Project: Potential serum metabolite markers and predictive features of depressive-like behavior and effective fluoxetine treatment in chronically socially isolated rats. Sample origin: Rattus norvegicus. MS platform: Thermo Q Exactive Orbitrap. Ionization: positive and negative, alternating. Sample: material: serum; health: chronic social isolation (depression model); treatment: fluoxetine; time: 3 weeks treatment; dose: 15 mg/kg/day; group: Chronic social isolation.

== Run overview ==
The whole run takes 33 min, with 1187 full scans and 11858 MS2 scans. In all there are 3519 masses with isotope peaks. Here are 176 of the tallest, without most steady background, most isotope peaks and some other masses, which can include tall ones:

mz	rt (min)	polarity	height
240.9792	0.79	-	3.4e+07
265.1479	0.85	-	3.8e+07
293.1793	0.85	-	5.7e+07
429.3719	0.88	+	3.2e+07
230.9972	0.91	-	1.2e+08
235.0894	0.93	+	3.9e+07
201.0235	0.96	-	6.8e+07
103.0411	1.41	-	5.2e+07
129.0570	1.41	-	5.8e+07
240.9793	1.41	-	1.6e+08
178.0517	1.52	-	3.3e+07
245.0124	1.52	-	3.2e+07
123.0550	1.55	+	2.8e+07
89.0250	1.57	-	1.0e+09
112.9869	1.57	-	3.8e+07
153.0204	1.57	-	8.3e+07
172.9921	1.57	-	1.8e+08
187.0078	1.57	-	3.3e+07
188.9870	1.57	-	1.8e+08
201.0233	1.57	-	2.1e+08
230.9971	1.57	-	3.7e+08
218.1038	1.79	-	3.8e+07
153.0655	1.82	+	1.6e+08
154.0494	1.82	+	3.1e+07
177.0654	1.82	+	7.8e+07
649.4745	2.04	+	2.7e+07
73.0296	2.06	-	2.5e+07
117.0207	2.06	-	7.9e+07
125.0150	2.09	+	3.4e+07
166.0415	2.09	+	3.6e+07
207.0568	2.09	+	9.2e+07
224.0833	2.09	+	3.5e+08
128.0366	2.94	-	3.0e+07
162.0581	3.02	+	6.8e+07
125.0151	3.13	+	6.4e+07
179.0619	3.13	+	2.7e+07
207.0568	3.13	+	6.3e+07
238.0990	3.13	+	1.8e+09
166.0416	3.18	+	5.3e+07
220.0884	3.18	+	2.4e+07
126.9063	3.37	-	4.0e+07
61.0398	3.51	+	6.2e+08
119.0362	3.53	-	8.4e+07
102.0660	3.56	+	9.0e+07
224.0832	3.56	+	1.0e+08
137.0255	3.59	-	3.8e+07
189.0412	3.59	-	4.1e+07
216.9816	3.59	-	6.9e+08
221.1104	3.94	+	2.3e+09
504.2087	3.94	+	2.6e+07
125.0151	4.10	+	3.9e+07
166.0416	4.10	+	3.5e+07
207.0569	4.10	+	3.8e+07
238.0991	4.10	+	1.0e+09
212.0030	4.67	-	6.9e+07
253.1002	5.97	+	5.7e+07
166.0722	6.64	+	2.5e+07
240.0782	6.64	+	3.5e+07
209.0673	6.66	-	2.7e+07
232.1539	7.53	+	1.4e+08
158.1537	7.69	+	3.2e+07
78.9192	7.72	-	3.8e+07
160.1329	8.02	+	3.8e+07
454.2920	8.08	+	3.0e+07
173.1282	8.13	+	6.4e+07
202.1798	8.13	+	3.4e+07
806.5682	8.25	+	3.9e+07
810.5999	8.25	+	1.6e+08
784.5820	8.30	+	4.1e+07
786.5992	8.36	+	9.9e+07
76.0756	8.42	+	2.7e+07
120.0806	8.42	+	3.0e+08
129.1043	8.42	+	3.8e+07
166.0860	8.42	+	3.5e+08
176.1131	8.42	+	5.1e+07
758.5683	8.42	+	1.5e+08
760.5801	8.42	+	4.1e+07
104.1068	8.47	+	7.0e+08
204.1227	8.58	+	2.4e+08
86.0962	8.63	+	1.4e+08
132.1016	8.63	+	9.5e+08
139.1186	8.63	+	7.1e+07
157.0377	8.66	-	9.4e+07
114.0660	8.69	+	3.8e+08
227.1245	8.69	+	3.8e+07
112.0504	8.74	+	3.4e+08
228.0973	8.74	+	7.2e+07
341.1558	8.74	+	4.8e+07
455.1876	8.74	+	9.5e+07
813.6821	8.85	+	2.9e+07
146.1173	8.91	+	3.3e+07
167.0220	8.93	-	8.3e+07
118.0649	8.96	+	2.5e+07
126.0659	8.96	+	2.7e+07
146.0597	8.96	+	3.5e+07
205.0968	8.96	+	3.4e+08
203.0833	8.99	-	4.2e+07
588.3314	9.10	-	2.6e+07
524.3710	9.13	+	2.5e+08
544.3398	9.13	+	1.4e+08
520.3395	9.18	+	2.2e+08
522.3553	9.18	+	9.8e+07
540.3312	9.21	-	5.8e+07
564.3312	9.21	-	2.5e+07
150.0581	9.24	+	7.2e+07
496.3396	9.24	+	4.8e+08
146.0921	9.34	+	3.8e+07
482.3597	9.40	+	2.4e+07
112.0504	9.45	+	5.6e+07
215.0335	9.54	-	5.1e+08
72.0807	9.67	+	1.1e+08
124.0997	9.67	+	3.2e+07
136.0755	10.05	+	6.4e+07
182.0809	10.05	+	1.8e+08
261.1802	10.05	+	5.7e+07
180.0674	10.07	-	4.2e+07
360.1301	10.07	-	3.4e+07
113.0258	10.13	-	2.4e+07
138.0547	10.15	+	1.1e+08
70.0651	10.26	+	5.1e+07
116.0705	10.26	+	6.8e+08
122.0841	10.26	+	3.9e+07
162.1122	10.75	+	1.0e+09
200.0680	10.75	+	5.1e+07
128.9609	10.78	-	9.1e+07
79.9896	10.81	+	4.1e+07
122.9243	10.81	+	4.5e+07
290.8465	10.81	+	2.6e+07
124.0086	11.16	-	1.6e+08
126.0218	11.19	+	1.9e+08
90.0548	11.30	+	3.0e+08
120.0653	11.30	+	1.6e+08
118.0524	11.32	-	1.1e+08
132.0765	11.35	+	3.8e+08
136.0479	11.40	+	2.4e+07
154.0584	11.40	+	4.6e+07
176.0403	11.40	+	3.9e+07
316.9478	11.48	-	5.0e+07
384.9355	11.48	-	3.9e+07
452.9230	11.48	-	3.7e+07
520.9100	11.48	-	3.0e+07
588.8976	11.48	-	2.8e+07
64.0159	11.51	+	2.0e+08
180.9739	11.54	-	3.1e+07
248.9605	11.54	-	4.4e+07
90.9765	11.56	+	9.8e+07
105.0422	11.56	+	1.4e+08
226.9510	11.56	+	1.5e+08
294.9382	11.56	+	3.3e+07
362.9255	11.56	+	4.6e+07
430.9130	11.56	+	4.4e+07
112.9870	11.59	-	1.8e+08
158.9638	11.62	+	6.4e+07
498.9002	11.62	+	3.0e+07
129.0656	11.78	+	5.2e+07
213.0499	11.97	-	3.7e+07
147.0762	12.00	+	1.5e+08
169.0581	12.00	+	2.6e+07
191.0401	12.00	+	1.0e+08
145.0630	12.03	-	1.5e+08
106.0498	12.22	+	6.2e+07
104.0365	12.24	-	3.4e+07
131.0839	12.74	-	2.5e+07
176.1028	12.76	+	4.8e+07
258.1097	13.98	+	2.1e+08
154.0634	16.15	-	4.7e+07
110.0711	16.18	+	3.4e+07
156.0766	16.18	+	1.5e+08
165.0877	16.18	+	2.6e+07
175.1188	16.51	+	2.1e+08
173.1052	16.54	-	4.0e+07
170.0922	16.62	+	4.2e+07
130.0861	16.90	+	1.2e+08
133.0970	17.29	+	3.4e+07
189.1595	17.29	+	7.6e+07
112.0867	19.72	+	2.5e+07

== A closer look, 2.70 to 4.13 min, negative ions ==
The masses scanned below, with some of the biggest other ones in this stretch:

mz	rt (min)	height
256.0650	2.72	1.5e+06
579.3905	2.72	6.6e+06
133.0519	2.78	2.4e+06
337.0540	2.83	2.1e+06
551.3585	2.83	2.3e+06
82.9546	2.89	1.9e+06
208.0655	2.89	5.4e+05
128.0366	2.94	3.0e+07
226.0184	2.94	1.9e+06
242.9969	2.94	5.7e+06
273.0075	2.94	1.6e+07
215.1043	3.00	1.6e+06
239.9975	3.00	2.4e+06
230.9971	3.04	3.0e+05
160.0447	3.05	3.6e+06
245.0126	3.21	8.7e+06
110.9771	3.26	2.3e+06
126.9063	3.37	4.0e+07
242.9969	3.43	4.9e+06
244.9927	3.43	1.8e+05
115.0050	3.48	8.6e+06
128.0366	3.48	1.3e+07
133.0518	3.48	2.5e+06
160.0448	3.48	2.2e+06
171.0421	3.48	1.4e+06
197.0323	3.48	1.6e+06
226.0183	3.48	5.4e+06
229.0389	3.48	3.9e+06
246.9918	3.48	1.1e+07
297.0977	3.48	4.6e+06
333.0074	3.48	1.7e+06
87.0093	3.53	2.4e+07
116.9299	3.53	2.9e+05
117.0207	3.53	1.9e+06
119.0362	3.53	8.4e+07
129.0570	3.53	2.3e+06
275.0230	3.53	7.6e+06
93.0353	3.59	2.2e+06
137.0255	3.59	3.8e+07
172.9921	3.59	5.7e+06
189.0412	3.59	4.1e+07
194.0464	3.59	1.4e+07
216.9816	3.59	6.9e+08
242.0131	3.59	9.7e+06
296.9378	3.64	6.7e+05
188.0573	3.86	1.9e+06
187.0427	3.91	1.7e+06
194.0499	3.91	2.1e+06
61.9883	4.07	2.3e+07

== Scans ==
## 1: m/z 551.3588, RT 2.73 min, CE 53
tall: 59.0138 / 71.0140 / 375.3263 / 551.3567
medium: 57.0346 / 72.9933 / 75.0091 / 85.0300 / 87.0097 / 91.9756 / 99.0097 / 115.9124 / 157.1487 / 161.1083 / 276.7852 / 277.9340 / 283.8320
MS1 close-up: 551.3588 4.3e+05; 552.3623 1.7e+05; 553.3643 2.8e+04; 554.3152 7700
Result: Formula: undetermined. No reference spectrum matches.

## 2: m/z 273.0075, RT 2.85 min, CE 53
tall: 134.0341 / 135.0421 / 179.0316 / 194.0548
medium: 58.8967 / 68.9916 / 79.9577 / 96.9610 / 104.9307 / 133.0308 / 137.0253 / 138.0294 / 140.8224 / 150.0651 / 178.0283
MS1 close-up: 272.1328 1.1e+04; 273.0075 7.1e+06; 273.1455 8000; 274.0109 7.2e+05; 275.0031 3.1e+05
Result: Tentative composition C10H9O7S-. Some main peaks are unassigned, so the spectrum may be mixed.

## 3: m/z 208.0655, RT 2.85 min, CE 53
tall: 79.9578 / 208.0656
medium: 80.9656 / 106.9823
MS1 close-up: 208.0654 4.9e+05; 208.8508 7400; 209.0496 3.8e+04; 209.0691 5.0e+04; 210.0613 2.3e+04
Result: Likely formula C7H15NO4S ([M-H]-, ion C7H14NO4S-).
Peaks:
208.0656 precursor
80.9656 HO3S-

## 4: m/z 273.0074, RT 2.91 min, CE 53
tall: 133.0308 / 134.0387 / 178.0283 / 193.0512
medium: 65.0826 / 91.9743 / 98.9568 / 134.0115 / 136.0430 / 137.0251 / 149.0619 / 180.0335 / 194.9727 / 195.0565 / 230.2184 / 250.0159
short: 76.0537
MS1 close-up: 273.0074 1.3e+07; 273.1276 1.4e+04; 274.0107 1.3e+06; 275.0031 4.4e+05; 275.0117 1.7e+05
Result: Tentative composition C10H9O7S-. This spectrum alone may not be enough to confirm it.
Peaks:
193.0512 C10H9O4- (SO3 lost)
178.0283 C9H6O4-•
149.0619 C9H9O2-
137.0251 C7H5O3-
134.0387 C8H6O2-•
133.0308 C8H5O2-
Chance of each structure for C10H10O7S [M-H]-:
0.13 ferulic acid 4-sulfate, COc1cc(C=CC(=O)O)ccc1OS(=O)(=O)O
0.87 not listed

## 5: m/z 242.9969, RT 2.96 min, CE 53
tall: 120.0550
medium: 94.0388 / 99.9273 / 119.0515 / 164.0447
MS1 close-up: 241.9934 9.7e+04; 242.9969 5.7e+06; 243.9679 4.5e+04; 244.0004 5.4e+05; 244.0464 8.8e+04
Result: Ion formula C9H7O6S-; adduct and structure open. A better scan would help confirm this. Some main peaks are unassigned, so the spectrum may be mixed.

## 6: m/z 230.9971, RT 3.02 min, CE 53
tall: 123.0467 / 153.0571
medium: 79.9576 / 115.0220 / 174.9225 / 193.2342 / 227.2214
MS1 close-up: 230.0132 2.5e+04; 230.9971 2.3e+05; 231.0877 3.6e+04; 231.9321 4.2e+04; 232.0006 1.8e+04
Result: Ion formula C8H7O6S-; adduct and structure open. A better scan would help confirm this. Some main peaks are unassigned, so the spectrum may be mixed.

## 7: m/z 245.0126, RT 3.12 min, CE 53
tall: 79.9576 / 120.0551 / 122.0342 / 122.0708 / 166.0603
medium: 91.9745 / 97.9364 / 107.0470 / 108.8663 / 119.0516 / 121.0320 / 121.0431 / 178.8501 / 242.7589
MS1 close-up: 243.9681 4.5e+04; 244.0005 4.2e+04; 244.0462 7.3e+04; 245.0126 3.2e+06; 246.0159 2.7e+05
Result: Tentative composition C9H9O6S-. Some main peaks are unassigned, so the spectrum may be mixed.

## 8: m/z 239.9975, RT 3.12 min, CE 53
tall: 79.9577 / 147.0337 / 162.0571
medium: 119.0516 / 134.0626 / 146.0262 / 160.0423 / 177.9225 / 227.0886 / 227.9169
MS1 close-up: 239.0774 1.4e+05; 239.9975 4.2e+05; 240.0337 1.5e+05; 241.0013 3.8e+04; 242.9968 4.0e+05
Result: Ion formula C9H6NO5S-; adduct and structure open. A better scan would help confirm this. Some main peaks are unassigned, so the spectrum may be mixed.

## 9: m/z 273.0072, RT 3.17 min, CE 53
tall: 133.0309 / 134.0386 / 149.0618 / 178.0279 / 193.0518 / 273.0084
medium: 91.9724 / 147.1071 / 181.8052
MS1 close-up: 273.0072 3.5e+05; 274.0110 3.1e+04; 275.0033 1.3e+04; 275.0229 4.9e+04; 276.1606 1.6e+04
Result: [M-H]- of C10H10O7S; best candidate, uncertain: ferulic acid 4-sulfate, COc1cc(C=CC(=O)O)ccc1OS(=O)(=O)O. Class: Cinnamic acids and derivatives.
Peaks:
273.0084 precursor
193.0518 C10H9O4- (SO3 lost)
178.0279 C9H6O4-•
149.0618 C9H9O2-
134.0386 C8H6O2-•
133.0309 C8H5O2-
Chance of each structure for C10H10O7S [M-H]-:
0.55 ferulic acid 4-sulfate, COc1cc(C=CC(=O)O)ccc1OS(=O)(=O)O
0.09 Isoferulic acid 3-sulfate, COc1ccc(C=CC(=O)O)cc1OS(=O)(=O)O
0.36 not listed

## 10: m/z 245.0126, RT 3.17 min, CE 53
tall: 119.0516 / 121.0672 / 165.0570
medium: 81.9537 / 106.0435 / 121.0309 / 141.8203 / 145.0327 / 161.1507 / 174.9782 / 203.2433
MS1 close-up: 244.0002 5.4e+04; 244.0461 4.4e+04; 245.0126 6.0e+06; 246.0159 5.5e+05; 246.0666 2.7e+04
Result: Tentative composition C9H9O6S-. A better scan would help confirm this.
Peaks:
165.0570 C9H9O3- (SO3 lost)
145.0327 C6H9O2S- (C3O4 lost)
121.0672 C8H9O-
121.0309 C7H5O2-
119.0516 C8H7O-
106.0435 C7H6O-•
Chance of each structure for C9H10O6S [M-H]-:
0.28 3-(3-Hydroxyphenyl)propionic acid sulfate, O=C(O)CCc1cccc(OS(=O)(=O)O)c1
0.72 not listed

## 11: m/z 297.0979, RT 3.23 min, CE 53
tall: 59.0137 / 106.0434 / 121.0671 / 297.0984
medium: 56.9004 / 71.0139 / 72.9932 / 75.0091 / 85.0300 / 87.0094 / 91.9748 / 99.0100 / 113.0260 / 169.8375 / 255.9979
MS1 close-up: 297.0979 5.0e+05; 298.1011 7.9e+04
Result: Likely formula C14H18O7 ([M-H]-, ion C14H17O7-). Class: Organooxygen compounds.
Peaks:
297.0984 precursor
121.0671 C8H9O-
106.0434 C7H6O-•
99.0100 C4H3O3-
87.0094 C3H3O3-
85.0300 C4H5O2-
75.0091 C2H3O3-
72.9932 C2HO3-
71.0139 C3H3O2-
59.0137 C2H3O2-
Chance of each structure for C14H18O7 [M-H]-:
0.17 4-ethylphenol glucuronide, CCc1ccc(OC2OC(C(=O)O)C(O)C(O)C2O)cc1
0.05 6-(3-ethylphenoxy)-3,4,5-trihydroxyoxane-2-carboxylic acid, CCc1cccc(OC2OC(C(=O)O)C(O)C(O)C2O)c1
0.03 CCc1ccccc1OC1OC(C(=O)O)C(O)C(O)C1O (in silico)
0.75 not listed

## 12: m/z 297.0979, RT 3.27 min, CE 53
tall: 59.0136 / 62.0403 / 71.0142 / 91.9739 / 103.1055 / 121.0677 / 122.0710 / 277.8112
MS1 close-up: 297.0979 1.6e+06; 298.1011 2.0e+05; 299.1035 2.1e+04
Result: Ion formula C14H17O7-; adduct and structure open. A better scan would help confirm this. Some main peaks are unassigned, so the spectrum may be mixed.

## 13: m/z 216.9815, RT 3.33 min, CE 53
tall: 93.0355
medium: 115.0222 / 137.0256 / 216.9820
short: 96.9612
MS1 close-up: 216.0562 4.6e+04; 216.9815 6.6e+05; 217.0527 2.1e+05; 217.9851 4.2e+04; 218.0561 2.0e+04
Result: Tentative composition C7H5O6S-. Class: Organic sulfuric acids and derivatives.
Peaks:
216.9820 precursor
137.0256 C7H5O3- (SO3 lost)
96.9612 HO4S-
93.0355 C6H5O-
Chance of each structure for C7H6O6S [M-H]-:
0.11 4-Hydroxybenzoic acid sulfate, O=C(O)c1ccc(OS(=O)(=O)O)cc1
0.10 3-Hydroxybenzoic acid sulfate, O=C(O)c1cccc(OS(=O)(=O)O)c1
0.79 not listed

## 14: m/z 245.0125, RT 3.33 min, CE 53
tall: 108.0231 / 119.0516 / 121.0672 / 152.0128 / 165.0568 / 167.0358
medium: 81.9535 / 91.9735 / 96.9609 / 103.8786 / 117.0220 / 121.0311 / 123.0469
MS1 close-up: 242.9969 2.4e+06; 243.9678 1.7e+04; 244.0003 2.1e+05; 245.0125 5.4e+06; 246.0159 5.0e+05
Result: Likely formula C9H10O6S ([M-H]-, ion C9H9O6S-).
Peaks:
167.0358 C8H7O4- (CH2O2S lost)
165.0568 C9H9O3- (SO3 lost)
152.0128 C7H4O4-•
121.0672 C8H9O-
119.0516 C8H7O-
108.0231 C6H4O2-•
96.9609 HO4S-
Chance of each structure for C9H10O6S [M-H]-:
0.23 2-[4-(sulfooxy)phenyl]propanoic acid, CC(C(=O)O)c1ccc(OS(=O)(=O)O)cc1
0.08 3-(3-Hydroxyphenyl)propionic acid sulfate, O=C(O)CCc1cccc(OS(=O)(=O)O)c1
0.69 not listed

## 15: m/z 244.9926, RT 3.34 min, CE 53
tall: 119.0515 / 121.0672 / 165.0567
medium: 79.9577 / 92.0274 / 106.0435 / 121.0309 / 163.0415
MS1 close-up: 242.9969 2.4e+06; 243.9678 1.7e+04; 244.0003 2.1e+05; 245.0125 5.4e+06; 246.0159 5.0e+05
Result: Tentative composition C9H7O6S-. The selected precursor is its M+2 isotope peak. The spectrum may be mixed.

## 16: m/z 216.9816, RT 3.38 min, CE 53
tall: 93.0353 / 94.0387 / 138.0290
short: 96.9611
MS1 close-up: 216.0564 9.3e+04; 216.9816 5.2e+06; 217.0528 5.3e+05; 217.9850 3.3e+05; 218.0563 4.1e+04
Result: Tentative composition C7H5O6S-. Some main peaks are unassigned, so the spectrum may be mixed.

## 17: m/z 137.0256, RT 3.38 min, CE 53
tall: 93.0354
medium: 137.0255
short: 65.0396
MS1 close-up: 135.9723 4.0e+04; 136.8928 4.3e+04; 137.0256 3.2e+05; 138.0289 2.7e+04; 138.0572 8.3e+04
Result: Elutes with scan 13, whose fragments include this mass, so it may be a piece formed before the scan. Without that clue: Mass differences fit CO2 to 93.0354. Formula: undetermined. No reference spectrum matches.

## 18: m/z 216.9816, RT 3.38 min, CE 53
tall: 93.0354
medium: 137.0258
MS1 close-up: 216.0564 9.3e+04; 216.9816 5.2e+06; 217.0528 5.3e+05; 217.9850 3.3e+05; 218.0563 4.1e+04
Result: Tentative composition C7H5O6S-. Class: Organic sulfuric acids and derivatives.
Peaks:
137.0258 C7H5O3- (SO3 lost)
93.0354 C6H5O-
Chance of each structure for C7H6O6S [M-H]-:
0.11 4-Hydroxybenzoic acid sulfate, O=C(O)c1ccc(OS(=O)(=O)O)cc1
0.10 3-Hydroxybenzoic acid sulfate, O=C(O)c1cccc(OS(=O)(=O)O)c1
0.79 not listed

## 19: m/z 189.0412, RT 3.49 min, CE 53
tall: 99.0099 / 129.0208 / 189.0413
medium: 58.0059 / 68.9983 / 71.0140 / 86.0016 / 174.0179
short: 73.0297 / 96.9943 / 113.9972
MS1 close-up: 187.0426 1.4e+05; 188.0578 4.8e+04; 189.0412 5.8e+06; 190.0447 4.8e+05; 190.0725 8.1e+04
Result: Ion formula C7H9O6-; adduct and structure open.
Peaks:
189.0413 precursor
174.0179 C6H6O6-•
129.0208 C5H5O4- (C2H4O2 lost)
99.0099 C4H3O3- (C3H6O3 lost)
96.9943 C4HO3- (C3H8O3 lost)
73.0297 C3H5O2-
71.0140 C3H3O2-
68.9983 C3HO2-

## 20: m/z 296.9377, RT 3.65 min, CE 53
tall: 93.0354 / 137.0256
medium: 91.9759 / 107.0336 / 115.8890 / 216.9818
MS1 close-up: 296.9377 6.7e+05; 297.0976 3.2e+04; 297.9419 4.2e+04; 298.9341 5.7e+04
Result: Likely formula C7H6O9S2 ([M-H]-, ion C7H5O9S2-).
Peaks:
216.9818 C7H5O6S- (SO3 lost)
137.0256 C7H5O3-
93.0354 C6H5O-
Chance of each structure for C7H6O9S2 [M-H]-:
0.09 O=C(O)c1ccc(OS(=O)(=O)O)c(S(=O)(=O)O)c1 (in silico)
0.04 sulfo 2-sulfooxybenzoate, O=C(OS(=O)(=O)O)c1ccccc1OS(=O)(=O)O
0.03 O=C(OS(=O)(=O)O)c1ccc(OS(=O)(=O)O)cc1 (in silico)
0.84 not listed

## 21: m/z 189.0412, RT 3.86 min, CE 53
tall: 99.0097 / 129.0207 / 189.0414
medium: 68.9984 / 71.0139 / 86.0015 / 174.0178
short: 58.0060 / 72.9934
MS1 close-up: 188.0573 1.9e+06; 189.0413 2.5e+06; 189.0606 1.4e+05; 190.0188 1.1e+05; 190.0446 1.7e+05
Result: Ion formula C7H9O6-; adduct and structure open.
Peaks:
189.0414 precursor
174.0178 C6H6O6-•
129.0207 C5H5O4- (C2H4O2 lost)
99.0097 C4H3O3- (C3H6O3 lost)
72.9934 C2HO3-
71.0139 C3H3O2-
68.9984 C3HO2-

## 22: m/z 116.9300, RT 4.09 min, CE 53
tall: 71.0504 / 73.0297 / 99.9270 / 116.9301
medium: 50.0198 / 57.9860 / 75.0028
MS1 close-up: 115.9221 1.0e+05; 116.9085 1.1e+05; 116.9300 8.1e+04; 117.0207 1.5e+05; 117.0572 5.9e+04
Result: Formula: undetermined. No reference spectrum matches. The spectrum may be mixed.

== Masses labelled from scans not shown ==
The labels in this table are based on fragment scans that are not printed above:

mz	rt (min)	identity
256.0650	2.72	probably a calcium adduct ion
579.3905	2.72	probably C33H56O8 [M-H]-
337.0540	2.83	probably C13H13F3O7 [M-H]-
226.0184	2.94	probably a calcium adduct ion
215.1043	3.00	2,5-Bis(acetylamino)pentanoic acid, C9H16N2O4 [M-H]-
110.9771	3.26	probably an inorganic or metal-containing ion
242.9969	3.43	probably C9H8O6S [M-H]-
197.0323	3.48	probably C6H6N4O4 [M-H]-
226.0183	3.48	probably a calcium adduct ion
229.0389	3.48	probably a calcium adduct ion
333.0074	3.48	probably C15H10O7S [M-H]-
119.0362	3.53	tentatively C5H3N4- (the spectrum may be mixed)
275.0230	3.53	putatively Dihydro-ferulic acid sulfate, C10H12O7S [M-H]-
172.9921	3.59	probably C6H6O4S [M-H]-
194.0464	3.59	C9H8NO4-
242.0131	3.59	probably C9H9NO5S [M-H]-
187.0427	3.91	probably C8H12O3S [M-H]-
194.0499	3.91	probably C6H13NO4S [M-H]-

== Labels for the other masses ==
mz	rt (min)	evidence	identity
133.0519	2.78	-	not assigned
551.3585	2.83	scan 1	not assigned
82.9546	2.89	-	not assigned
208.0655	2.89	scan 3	probably C7H15NO4S [M-H]-
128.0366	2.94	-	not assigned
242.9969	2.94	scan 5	probably C9H7O6S- (the spectrum may be mixed)
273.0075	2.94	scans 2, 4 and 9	tentatively ferulic acid 4-sulfate, C10H10O7S [M-H]-
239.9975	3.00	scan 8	probably C9H6NO5S- (the spectrum may be mixed)
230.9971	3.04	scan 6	probably C8H7O6S- (the spectrum may be mixed)
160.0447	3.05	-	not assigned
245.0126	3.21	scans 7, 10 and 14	probably C9H10O6S [M-H]-
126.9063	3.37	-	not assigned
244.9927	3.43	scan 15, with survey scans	probably an isotope peak of 242.9969
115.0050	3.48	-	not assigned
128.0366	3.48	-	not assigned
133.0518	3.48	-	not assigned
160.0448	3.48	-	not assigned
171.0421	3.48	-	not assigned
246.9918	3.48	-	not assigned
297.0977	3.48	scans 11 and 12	probably C14H18O7 [M-H]-
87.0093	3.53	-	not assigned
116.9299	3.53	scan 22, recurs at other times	not assigned (perhaps background, or a peak's tail)
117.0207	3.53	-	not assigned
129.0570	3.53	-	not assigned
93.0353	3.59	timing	probably an in-source fragment of the molecule that gives 216.9816 (tentatively C7H5O6S-)
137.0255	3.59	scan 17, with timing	probably an in-source fragment of the molecule that gives 216.9816 (tentatively C7H5O6S-)
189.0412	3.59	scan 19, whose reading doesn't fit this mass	not assigned
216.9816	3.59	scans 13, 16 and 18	tentatively C7H5O6S-
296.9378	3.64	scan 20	probably C7H6O9S2 [M-H]-
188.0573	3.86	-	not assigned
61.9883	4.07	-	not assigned